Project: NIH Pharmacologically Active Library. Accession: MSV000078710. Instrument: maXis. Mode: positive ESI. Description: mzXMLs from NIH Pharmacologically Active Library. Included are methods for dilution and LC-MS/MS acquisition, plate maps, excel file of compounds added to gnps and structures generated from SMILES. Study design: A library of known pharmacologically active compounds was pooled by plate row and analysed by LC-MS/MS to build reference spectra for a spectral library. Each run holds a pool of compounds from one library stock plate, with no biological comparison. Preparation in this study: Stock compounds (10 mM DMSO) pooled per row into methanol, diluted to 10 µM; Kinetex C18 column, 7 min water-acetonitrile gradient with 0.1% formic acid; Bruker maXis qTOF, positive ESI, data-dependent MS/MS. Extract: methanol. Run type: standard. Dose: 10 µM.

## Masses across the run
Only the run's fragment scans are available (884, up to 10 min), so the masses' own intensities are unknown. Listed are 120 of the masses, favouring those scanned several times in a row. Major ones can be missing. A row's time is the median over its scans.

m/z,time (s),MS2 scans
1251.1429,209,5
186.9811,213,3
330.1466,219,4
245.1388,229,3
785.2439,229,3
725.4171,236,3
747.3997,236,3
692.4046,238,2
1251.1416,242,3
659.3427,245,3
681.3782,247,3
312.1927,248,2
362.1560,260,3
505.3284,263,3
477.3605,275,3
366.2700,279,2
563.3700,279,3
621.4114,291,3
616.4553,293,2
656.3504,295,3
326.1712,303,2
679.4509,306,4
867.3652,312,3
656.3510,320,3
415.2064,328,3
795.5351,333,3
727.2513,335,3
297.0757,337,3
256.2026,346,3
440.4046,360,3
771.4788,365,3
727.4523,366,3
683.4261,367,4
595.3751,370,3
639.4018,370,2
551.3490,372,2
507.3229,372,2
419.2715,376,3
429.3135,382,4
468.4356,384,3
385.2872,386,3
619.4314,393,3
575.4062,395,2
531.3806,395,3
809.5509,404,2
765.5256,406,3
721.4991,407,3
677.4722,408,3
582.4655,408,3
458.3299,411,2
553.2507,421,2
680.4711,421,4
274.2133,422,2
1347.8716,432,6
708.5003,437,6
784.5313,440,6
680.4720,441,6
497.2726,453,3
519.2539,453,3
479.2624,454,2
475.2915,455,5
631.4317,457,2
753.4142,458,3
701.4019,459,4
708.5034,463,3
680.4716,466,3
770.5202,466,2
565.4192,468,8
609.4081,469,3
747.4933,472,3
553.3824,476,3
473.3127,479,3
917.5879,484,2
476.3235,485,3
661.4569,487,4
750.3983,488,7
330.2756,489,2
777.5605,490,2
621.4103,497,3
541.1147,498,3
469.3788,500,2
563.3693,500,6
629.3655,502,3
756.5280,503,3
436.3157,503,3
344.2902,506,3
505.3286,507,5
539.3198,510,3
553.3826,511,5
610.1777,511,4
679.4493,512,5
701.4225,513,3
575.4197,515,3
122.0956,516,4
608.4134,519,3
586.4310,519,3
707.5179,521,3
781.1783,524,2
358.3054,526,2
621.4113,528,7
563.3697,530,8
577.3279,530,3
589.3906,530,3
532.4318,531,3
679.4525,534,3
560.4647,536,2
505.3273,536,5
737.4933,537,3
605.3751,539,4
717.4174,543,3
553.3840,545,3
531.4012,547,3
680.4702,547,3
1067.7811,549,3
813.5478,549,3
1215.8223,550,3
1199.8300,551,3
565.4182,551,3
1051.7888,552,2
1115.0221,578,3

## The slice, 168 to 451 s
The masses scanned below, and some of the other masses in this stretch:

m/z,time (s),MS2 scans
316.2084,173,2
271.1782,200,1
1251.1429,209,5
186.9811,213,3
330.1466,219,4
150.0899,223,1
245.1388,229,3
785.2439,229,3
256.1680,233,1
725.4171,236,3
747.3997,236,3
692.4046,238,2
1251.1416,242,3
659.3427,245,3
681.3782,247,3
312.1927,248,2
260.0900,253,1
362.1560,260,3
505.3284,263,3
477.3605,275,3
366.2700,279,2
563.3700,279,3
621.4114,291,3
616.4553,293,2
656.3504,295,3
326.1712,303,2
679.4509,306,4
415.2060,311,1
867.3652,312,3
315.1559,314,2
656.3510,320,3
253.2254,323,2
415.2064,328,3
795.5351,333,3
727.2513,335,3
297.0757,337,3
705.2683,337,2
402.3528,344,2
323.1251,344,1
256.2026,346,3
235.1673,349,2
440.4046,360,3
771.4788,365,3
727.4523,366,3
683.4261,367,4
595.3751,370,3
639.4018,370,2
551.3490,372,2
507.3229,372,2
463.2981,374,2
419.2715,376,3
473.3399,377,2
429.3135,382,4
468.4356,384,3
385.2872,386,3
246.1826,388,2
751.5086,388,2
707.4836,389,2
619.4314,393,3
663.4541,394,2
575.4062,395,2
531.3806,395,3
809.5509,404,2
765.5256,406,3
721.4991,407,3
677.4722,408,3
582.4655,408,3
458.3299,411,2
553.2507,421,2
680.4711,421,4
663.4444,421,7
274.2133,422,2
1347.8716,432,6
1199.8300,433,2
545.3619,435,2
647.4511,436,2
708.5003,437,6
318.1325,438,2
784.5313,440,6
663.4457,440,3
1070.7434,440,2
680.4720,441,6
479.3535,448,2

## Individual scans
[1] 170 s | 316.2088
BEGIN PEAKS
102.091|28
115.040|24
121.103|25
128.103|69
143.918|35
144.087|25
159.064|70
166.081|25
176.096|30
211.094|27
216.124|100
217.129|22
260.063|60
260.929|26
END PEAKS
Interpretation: Ion formula probably C16H30NO5+. Much of the strong signal is not assigned to this ion.

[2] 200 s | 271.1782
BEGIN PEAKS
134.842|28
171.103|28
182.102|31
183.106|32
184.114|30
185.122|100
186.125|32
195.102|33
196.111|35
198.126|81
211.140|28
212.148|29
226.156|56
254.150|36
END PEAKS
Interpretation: Ion formula probably C17H23N2O+. A better scan would help confirm this. Much of the strong signal is not assigned to this ion.

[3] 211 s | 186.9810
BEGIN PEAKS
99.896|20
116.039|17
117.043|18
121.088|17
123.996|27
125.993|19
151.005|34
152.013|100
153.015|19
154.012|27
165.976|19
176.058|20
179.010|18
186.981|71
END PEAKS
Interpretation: Ion formula probably C7H5Cl2N2+. Much of the strong signal is not assigned to this ion.

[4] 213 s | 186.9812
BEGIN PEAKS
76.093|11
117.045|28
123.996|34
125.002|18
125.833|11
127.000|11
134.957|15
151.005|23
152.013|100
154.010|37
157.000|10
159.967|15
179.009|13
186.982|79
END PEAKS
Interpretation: Likely formula C7H4Cl2N2 ([M+H]+, ion C7H5Cl2N2+). Confidence 0.86.
Candidates for C7H4Cl2N2 [M+H]+, with the chance of each:
5,6-dichloro-1H-benzimidazole, Clc1cc2nc[nH]c2cc1Cl, p=0.47
other, p=0.53

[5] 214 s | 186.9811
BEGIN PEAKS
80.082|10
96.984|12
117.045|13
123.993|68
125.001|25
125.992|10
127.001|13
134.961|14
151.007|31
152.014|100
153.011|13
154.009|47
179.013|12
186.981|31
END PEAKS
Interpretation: Likely formula C7H4Cl2N2 ([M+H]+, ion C7H5Cl2N2+). Confidence 0.86.
Candidates for C7H4Cl2N2 [M+H]+, with the chance of each:
5,6-dichloro-1H-benzimidazole, Clc1cc2nc[nH]c2cc1Cl, p=0.47
other, p=0.53

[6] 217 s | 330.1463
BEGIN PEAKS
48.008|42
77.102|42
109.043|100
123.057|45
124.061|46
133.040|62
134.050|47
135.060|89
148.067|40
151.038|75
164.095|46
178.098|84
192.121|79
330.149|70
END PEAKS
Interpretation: Tentatively Paroxetine, Fc1ccc(C2CCNCC2COc2ccc3c(c2)OCO3)cc1 (C19H20FNO3, [M+H]+).

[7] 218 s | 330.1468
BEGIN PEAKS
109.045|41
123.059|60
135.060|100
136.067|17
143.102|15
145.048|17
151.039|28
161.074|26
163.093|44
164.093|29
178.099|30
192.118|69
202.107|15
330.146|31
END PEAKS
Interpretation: Tentatively Paroxetine, Fc1ccc(C2CCNCC2COc2ccc3c(c2)OCO3)cc1 (C19H20FNO3, [M+H]+). Confidence 0.58. Likely class: Piperidines.
Candidates for C19H20FNO3 [M+H]+, with the chance of each:
Paroxetine, Fc1ccc(C2CCNCC2COc2ccc3c(c2)OCO3)cc1, p=0.58
other, p=0.42

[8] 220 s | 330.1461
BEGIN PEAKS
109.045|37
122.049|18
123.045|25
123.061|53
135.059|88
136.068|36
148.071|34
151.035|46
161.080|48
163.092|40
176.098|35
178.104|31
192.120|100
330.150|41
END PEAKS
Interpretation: Ion formula probably C19H21FNO3+.

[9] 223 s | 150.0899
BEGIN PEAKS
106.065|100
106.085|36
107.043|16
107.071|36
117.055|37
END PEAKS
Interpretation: Likely formula C9H11NO ([M+H]+, ion C9H12NO+). Confidence 0.88.
Candidates for C9H11NO [M+H]+, with the chance of each:
N-(2,4-Dimethylphenyl)formamide, Cc1ccc(NC=O)c(C)c1, p=0.24
4-(Dimethylamino)benzaldehyde, CN(C)c1ccc(C=O)cc1, p=0.05
other, p=0.71

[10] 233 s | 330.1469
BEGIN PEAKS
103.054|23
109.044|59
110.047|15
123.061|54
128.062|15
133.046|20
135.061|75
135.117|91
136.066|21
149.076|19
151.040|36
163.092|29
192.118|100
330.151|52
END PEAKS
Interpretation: Tentatively Paroxetine, Fc1ccc(C2CCNCC2COc2ccc3c(c2)OCO3)cc1 (C19H20FNO3, [M+H]+). Confidence 0.58. Likely class: Piperidines.
Candidates for C19H20FNO3 [M+H]+, with the chance of each:
Paroxetine, Fc1ccc(C2CCNCC2COc2ccc3c(c2)OCO3)cc1, p=0.58
other, p=0.42

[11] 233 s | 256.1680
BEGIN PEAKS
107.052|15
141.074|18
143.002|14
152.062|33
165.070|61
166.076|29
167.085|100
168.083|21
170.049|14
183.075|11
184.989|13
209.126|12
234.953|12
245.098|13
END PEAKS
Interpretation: Ion formula probably C17H22NO+. A better scan would help confirm this. Much of the strong signal is not assigned to this ion.

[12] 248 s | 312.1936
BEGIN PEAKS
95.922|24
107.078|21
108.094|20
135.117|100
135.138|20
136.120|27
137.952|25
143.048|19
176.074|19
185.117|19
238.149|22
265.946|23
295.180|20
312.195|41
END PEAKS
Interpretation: Ion formula probably C20H26NO2+. A better scan would help confirm this. Much of the strong signal is not assigned to this ion.

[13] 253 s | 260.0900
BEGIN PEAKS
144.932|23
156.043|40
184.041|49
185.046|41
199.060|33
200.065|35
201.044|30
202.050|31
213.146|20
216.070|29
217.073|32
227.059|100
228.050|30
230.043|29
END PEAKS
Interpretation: Tentatively Skimmianine, COc1ccc2c(OC)c3ccoc3nc2c1OC (C14H13NO4, [M+H]+).

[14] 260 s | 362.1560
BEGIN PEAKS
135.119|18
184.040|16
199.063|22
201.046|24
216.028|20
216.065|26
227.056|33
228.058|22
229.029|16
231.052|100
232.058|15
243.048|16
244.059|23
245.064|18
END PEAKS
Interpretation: Tentatively COc1c2ccoc2nc2c(OC)c(OCC(O)C(C)(C)OC)ccc12 (C19H23NO6, [M+H]+). Confidence 0.68.
Candidates for C19H23NO6 [M+H]+, with the chance of each:
COc1c2ccoc2nc2c(OC)c(OCC(O)C(C)(C)OC)ccc12, p=0.68
other, p=0.32

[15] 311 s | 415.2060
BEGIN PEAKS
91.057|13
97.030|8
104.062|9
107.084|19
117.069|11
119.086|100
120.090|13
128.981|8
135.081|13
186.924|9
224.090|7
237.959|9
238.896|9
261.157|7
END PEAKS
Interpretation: Ion formula probably C22H32NaO6+. Confidence 0.80.

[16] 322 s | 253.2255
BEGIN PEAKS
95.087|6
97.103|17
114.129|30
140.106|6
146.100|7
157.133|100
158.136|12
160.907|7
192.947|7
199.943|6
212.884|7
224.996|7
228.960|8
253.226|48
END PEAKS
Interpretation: Ion formula probably C15H29N2O+. Confidence 0.57.
Candidates for C15H28N2O [M+H]+, with the chance of each:
1,3-bis(cyclohexylmethyl)urea, O=C(NCC1CCCCC1)NCC1CCCCC1, p=0.33
other, p=0.67

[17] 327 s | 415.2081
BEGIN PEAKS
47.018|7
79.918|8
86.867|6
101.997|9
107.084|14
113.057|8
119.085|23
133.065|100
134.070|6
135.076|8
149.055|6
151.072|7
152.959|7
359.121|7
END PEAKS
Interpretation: Likely formula C22H32O6 ([M+Na]+, ion C22H32NaO6+). A better scan would help confirm this. Confidence 0.76.
Candidates for C22H32O6 [M+Na]+, with the chance of each:
CC(=O)OCC(=CC(=O)O)CCC1C(C=O)=CC(O)C2C(C)(C)CCCC12C, p=0.24
other, p=0.76

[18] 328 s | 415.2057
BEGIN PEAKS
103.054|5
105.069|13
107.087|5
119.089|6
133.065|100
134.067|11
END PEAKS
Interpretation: Ion formula probably C22H32NaO6+. A better scan would help confirm this. Confidence 0.70.
Candidates for C22H32O6 [M+Na]+, with the chance of each:
CC(=O)OCC(=CC(=O)O)CCC1C(C=O)=CC(O)C2C(C)(C)CCCC12C, p=0.21
other, p=0.79

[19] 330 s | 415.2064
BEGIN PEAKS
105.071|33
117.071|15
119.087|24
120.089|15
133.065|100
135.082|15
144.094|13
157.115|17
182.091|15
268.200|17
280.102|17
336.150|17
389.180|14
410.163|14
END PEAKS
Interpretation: Ion formula probably C26H27N2O3+. A better scan would help confirm this. Much of the strong signal is not assigned to this ion.

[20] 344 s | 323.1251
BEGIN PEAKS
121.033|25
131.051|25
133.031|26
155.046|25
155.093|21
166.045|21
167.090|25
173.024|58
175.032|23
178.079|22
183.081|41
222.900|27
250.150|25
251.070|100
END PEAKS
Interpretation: Tentatively Pyranocoumarin, COC1(C)CC(c2ccccc2)c2c(c3ccccc3oc2=O)O1 (C20H18O4, [M+H]+). Much of the strong signal is not assigned to this ion.

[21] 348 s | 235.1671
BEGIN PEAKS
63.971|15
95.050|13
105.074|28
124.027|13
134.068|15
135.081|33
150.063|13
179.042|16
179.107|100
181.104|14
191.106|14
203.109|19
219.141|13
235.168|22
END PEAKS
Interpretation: Ion formula probably C15H23O2+. Much of the strong signal is not assigned to this ion.

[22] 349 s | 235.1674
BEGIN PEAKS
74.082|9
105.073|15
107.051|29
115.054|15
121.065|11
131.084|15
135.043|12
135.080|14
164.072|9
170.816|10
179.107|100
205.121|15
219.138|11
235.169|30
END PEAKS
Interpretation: Ion formula probably C15H23O2+. A better scan would help confirm this. Confidence 0.88.

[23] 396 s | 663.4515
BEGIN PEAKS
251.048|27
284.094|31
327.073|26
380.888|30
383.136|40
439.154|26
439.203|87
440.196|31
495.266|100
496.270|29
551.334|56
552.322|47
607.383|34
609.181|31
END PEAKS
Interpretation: Ion formula probably C42H64O4P+.

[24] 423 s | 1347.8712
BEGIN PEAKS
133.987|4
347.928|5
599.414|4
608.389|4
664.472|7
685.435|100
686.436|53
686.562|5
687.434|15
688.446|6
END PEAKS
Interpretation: Ion formula probably C84H126NaO8P2+. This ion alone may not settle the call. Much of the strong signal is not assigned to this ion.

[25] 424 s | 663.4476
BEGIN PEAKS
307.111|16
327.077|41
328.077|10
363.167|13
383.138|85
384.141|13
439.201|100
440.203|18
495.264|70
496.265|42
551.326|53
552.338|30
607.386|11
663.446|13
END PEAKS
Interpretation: [M+H]+ of C42H63O4P, probably Tris(2,4-di-tert-butylphenyl)phosphate, CC(C)(C)c1ccc(OP(=O)(Oc2ccc(C(C)(C)C)cc2C(C)(C)C)Oc2ccc(C(C)(C)C)cc2C(C)(C)C)c(C(C)(C)C)c1. Confidence 0.79.
Candidates for C42H63O4P [M+H]+, with the chance of each:
Tris(2,4-di-tert-butylphenyl)phosphate, CC(C)(C)c1ccc(OP(=O)(Oc2ccc(C(C)(C)C)cc2C(C)(C)C)Oc2ccc(C(C)(C)C)cc2C(C)(C)C)c(C(C)(C)C)c1, p=0.79
other, p=0.21

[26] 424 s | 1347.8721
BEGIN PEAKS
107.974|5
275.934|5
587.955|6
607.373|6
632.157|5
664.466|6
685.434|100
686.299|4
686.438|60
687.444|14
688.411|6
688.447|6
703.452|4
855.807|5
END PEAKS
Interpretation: Ion formula probably C84H126NaO8P2+. This ion alone may not settle the call. Much of the strong signal is not assigned to this ion.

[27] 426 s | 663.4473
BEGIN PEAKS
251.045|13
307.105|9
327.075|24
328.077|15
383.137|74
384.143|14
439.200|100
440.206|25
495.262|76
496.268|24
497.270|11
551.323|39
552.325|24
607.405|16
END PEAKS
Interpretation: [M+H]+ of C42H63O4P, probably Tris(2,4-di-tert-butylphenyl)phosphate, CC(C)(C)c1ccc(OP(=O)(Oc2ccc(C(C)(C)C)cc2C(C)(C)C)Oc2ccc(C(C)(C)C)cc2C(C)(C)C)c(C(C)(C)C)c1. Confidence 0.78.
Candidates for C42H63O4P [M+H]+, with the chance of each:
Tris(2,4-di-tert-butylphenyl)phosphate, CC(C)(C)c1ccc(OP(=O)(Oc2ccc(C(C)(C)C)cc2C(C)(C)C)Oc2ccc(C(C)(C)C)cc2C(C)(C)C)c(C(C)(C)C)c1, p=0.78
other, p=0.22

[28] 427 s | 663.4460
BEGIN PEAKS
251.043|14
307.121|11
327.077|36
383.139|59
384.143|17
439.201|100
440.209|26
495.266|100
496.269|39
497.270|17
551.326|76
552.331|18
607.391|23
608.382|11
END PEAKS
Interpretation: [M+H]+ of C42H63O4P, probably Tris(2,4-di-tert-butylphenyl)phosphate, CC(C)(C)c1ccc(OP(=O)(Oc2ccc(C(C)(C)C)cc2C(C)(C)C)Oc2ccc(C(C)(C)C)cc2C(C)(C)C)c(C(C)(C)C)c1. Confidence 0.79. Likely class: Organic phosphoric acids and derivatives.
Candidates for C42H63O4P [M+H]+, with the chance of each:
Tris(2,4-di-tert-butylphenyl)phosphate, CC(C)(C)c1ccc(OP(=O)(Oc2ccc(C(C)(C)C)cc2C(C)(C)C)Oc2ccc(C(C)(C)C)cc2C(C)(C)C)c(C(C)(C)C)c1, p=0.79
other, p=0.21

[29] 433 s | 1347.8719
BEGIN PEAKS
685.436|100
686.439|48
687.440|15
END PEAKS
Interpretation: The ion is C84H126NaO8P2+. This ion alone may not settle the call. Much of the strong signal is not assigned to this ion.

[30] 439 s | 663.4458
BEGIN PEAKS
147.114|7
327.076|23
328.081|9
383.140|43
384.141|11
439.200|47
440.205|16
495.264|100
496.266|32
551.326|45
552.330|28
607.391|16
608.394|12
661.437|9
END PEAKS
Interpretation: [M+H]+ of C42H63O4P, probably Tris(2,4-di-tert-butylphenyl)phosphate, CC(C)(C)c1ccc(OP(=O)(Oc2ccc(C(C)(C)C)cc2C(C)(C)C)Oc2ccc(C(C)(C)C)cc2C(C)(C)C)c(C(C)(C)C)c1. Confidence 0.82. Likely class: Organic phosphoric acids and derivatives.
Candidates for C42H63O4P [M+H]+, with the chance of each:
Tris(2,4-di-tert-butylphenyl)phosphate, CC(C)(C)c1ccc(OP(=O)(Oc2ccc(C(C)(C)C)cc2C(C)(C)C)Oc2ccc(C(C)(C)C)cc2C(C)(C)C)c(C(C)(C)C)c1, p=0.82
other, p=0.18

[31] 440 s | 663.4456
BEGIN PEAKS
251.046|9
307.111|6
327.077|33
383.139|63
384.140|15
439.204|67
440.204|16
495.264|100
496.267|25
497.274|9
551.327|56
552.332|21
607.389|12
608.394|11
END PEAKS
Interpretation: [M+H]+ of C42H63O4P, probably Tris(2,4-di-tert-butylphenyl)phosphate, CC(C)(C)c1ccc(OP(=O)(Oc2ccc(C(C)(C)C)cc2C(C)(C)C)Oc2ccc(C(C)(C)C)cc2C(C)(C)C)c(C(C)(C)C)c1. Confidence 0.82.
Candidates for C42H63O4P [M+H]+, with the chance of each:
Tris(2,4-di-tert-butylphenyl)phosphate, CC(C)(C)c1ccc(OP(=O)(Oc2ccc(C(C)(C)C)cc2C(C)(C)C)Oc2ccc(C(C)(C)C)cc2C(C)(C)C)c(C(C)(C)C)c1, p=0.82
other, p=0.18

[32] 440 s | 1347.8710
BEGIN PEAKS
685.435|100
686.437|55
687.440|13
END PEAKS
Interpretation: Ion formula probably C84H126NaO8P2+. This ion alone may not settle the call. Much of the strong signal is not assigned to this ion.

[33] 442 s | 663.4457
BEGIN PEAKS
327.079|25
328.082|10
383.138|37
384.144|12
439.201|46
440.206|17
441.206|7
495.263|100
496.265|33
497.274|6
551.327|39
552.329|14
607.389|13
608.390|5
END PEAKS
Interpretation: [M+H]+ of C42H63O4P, probably Tris(2,4-di-tert-butylphenyl)phosphate, CC(C)(C)c1ccc(OP(=O)(Oc2ccc(C(C)(C)C)cc2C(C)(C)C)Oc2ccc(C(C)(C)C)cc2C(C)(C)C)c(C(C)(C)C)c1. Confidence 0.82.
Candidates for C42H63O4P [M+H]+, with the chance of each:
Tris(2,4-di-tert-butylphenyl)phosphate, CC(C)(C)c1ccc(OP(=O)(Oc2ccc(C(C)(C)C)cc2C(C)(C)C)Oc2ccc(C(C)(C)C)cc2C(C)(C)C)c(C(C)(C)C)c1, p=0.82
other, p=0.18

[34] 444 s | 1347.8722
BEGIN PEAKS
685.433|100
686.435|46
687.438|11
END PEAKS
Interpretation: Ion formula probably C84H126NaO8P2+. This ion alone may not settle the call. Much of the strong signal is not assigned to this ion.

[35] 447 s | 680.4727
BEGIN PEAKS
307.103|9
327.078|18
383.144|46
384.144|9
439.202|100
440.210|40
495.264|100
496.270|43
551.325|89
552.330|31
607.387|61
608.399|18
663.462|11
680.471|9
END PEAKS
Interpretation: [M+NH4]+ of C42H63O4P, probably Tris(2,4-di-tert-butylphenyl)phosphate, CC(C)(C)c1ccc(OP(=O)(Oc2ccc(C(C)(C)C)cc2C(C)(C)C)Oc2ccc(C(C)(C)C)cc2C(C)(C)C)c(C(C)(C)C)c1. Confidence 0.83. Likely class: Organic phosphoric acids and derivatives.
Candidates for C42H63O4P [M+NH4]+, with the chance of each:
Tris(2,4-di-tert-butylphenyl)phosphate, CC(C)(C)c1ccc(OP(=O)(Oc2ccc(C(C)(C)C)cc2C(C)(C)C)Oc2ccc(C(C)(C)C)cc2C(C)(C)C)c(C(C)(C)C)c1, p=0.83
other, p=0.17

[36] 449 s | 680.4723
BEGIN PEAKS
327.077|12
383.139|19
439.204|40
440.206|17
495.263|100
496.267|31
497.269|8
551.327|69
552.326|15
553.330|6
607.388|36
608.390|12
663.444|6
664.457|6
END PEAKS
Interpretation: [M+NH4]+ of C42H63O4P, probably Tris(2,4-di-tert-butylphenyl)phosphate, CC(C)(C)c1ccc(OP(=O)(Oc2ccc(C(C)(C)C)cc2C(C)(C)C)Oc2ccc(C(C)(C)C)cc2C(C)(C)C)c(C(C)(C)C)c1. Confidence 0.83.
Candidates for C42H63O4P [M+NH4]+, with the chance of each:
Tris(2,4-di-tert-butylphenyl)phosphate, CC(C)(C)c1ccc(OP(=O)(Oc2ccc(C(C)(C)C)cc2C(C)(C)C)Oc2ccc(C(C)(C)C)cc2C(C)(C)C)c(C(C)(C)C)c1, p=0.83
other, p=0.17

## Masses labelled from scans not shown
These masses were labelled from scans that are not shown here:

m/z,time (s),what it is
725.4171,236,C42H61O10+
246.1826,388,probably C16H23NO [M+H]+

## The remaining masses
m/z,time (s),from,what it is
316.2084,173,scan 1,tentatively C16H30NO5+ (the spectrum may be mixed)
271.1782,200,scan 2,tentatively C17H23N2O+ (the spectrum may be mixed)
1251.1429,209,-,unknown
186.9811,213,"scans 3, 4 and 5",probably C7H4Cl2N2 [M+H]+
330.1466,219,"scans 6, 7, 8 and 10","tentatively Paroxetine, C19H20FNO3 [M+H]+"
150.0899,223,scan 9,probably C9H11NO [M+H]+
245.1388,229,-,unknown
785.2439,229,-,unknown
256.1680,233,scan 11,tentatively C17H22NO+ (the spectrum may be mixed)
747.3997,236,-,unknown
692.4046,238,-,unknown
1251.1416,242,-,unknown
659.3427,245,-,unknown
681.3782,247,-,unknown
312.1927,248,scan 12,tentatively C20H26NO2+ (the spectrum may be mixed)
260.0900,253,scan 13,"tentatively Skimmianine, C14H13NO4 [M+H]+"
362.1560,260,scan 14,"tentatively COc1c2ccoc2nc2c(OC)c(OCC(O)C(C)(C)OC)ccc12, C19H23NO6 [M+H]+"
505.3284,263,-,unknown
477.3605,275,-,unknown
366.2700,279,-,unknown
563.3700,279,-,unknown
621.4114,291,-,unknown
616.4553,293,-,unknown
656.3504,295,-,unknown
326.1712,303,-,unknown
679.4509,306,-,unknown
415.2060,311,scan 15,tentatively C22H32NaO6+
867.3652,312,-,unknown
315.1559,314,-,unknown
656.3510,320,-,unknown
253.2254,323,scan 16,tentatively C15H29N2O+
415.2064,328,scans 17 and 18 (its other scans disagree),probably C22H32O6 [M+Na]+
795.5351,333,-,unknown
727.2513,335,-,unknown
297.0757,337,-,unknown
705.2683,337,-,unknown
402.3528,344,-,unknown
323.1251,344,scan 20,"tentatively Pyranocoumarin, C20H18O4 [M+H]+ (the spectrum may be mixed)"
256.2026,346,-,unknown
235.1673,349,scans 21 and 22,tentatively C15H23O2+ (the spectrum may be mixed)
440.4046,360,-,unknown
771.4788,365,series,"likely an ethoxylated polymer, one of a series 44.026 Da apart in neutral mass"
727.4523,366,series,"likely an ethoxylated polymer, one of a series 44.026 Da apart in neutral mass"
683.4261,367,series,"likely an ethoxylated polymer, one of a series 44.026 Da apart in neutral mass"
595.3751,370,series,"likely an ethoxylated polymer, one of a series 44.026 Da apart in neutral mass"
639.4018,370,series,"likely an ethoxylated polymer, one of a series 44.026 Da apart in neutral mass"
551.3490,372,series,"likely an ethoxylated polymer, one of a series 44.026 Da apart in neutral mass"
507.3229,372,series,"likely an ethoxylated polymer, one of a series 44.026 Da apart in neutral mass"
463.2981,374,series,"likely an ethoxylated polymer, one of a series 44.026 Da apart in neutral mass"
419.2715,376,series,"likely an ethoxylated polymer, one of a series 44.026 Da apart in neutral mass"
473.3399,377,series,"likely an ethoxylated polymer, one of a series 44.026 Da apart in neutral mass"
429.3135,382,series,"likely an ethoxylated polymer, one of a series 44.026 Da apart in neutral mass"
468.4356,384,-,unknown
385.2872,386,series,"likely an ethoxylated polymer, one of a series 44.026 Da apart in neutral mass"
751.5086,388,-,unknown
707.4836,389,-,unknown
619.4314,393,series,"likely an ethoxylated polymer, one of a series 44.026 Da apart in neutral mass"
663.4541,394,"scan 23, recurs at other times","tentatively C42H64O4P+ (perhaps background, or a peak's tail)"
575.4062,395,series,"likely an ethoxylated polymer, one of a series 44.026 Da apart in neutral mass"
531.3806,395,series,"likely an ethoxylated polymer, one of a series 44.026 Da apart in neutral mass"
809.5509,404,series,"likely an ethoxylated polymer, one of a series 44.026 Da apart in neutral mass"
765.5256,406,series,"likely an ethoxylated polymer, one of a series 44.026 Da apart in neutral mass"
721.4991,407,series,"likely an ethoxylated polymer, one of a series 44.026 Da apart in neutral mass"
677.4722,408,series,"likely an ethoxylated polymer, one of a series 44.026 Da apart in neutral mass"
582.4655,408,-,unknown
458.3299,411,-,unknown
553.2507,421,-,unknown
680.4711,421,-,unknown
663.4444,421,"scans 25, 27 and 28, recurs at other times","likely Tris(2,4-di-tert-butylphenyl)phosphate, C42H63O4P [M+H]+, usually a lab contaminant (perhaps background, or a peak's tail)"
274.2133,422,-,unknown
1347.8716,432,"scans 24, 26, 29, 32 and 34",tentatively C84H126NaO8P2+ (the spectrum may be mixed)
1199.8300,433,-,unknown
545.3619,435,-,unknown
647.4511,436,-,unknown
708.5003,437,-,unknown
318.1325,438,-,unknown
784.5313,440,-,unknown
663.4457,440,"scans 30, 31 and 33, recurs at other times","likely Tris(2,4-di-tert-butylphenyl)phosphate, C42H63O4P [M+H]+, usually a lab contaminant (perhaps background, or a peak's tail)"
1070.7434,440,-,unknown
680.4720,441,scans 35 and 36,"likely Tris(2,4-di-tert-butylphenyl)phosphate, C42H63O4P [M+NH4]+, usually a lab contaminant"
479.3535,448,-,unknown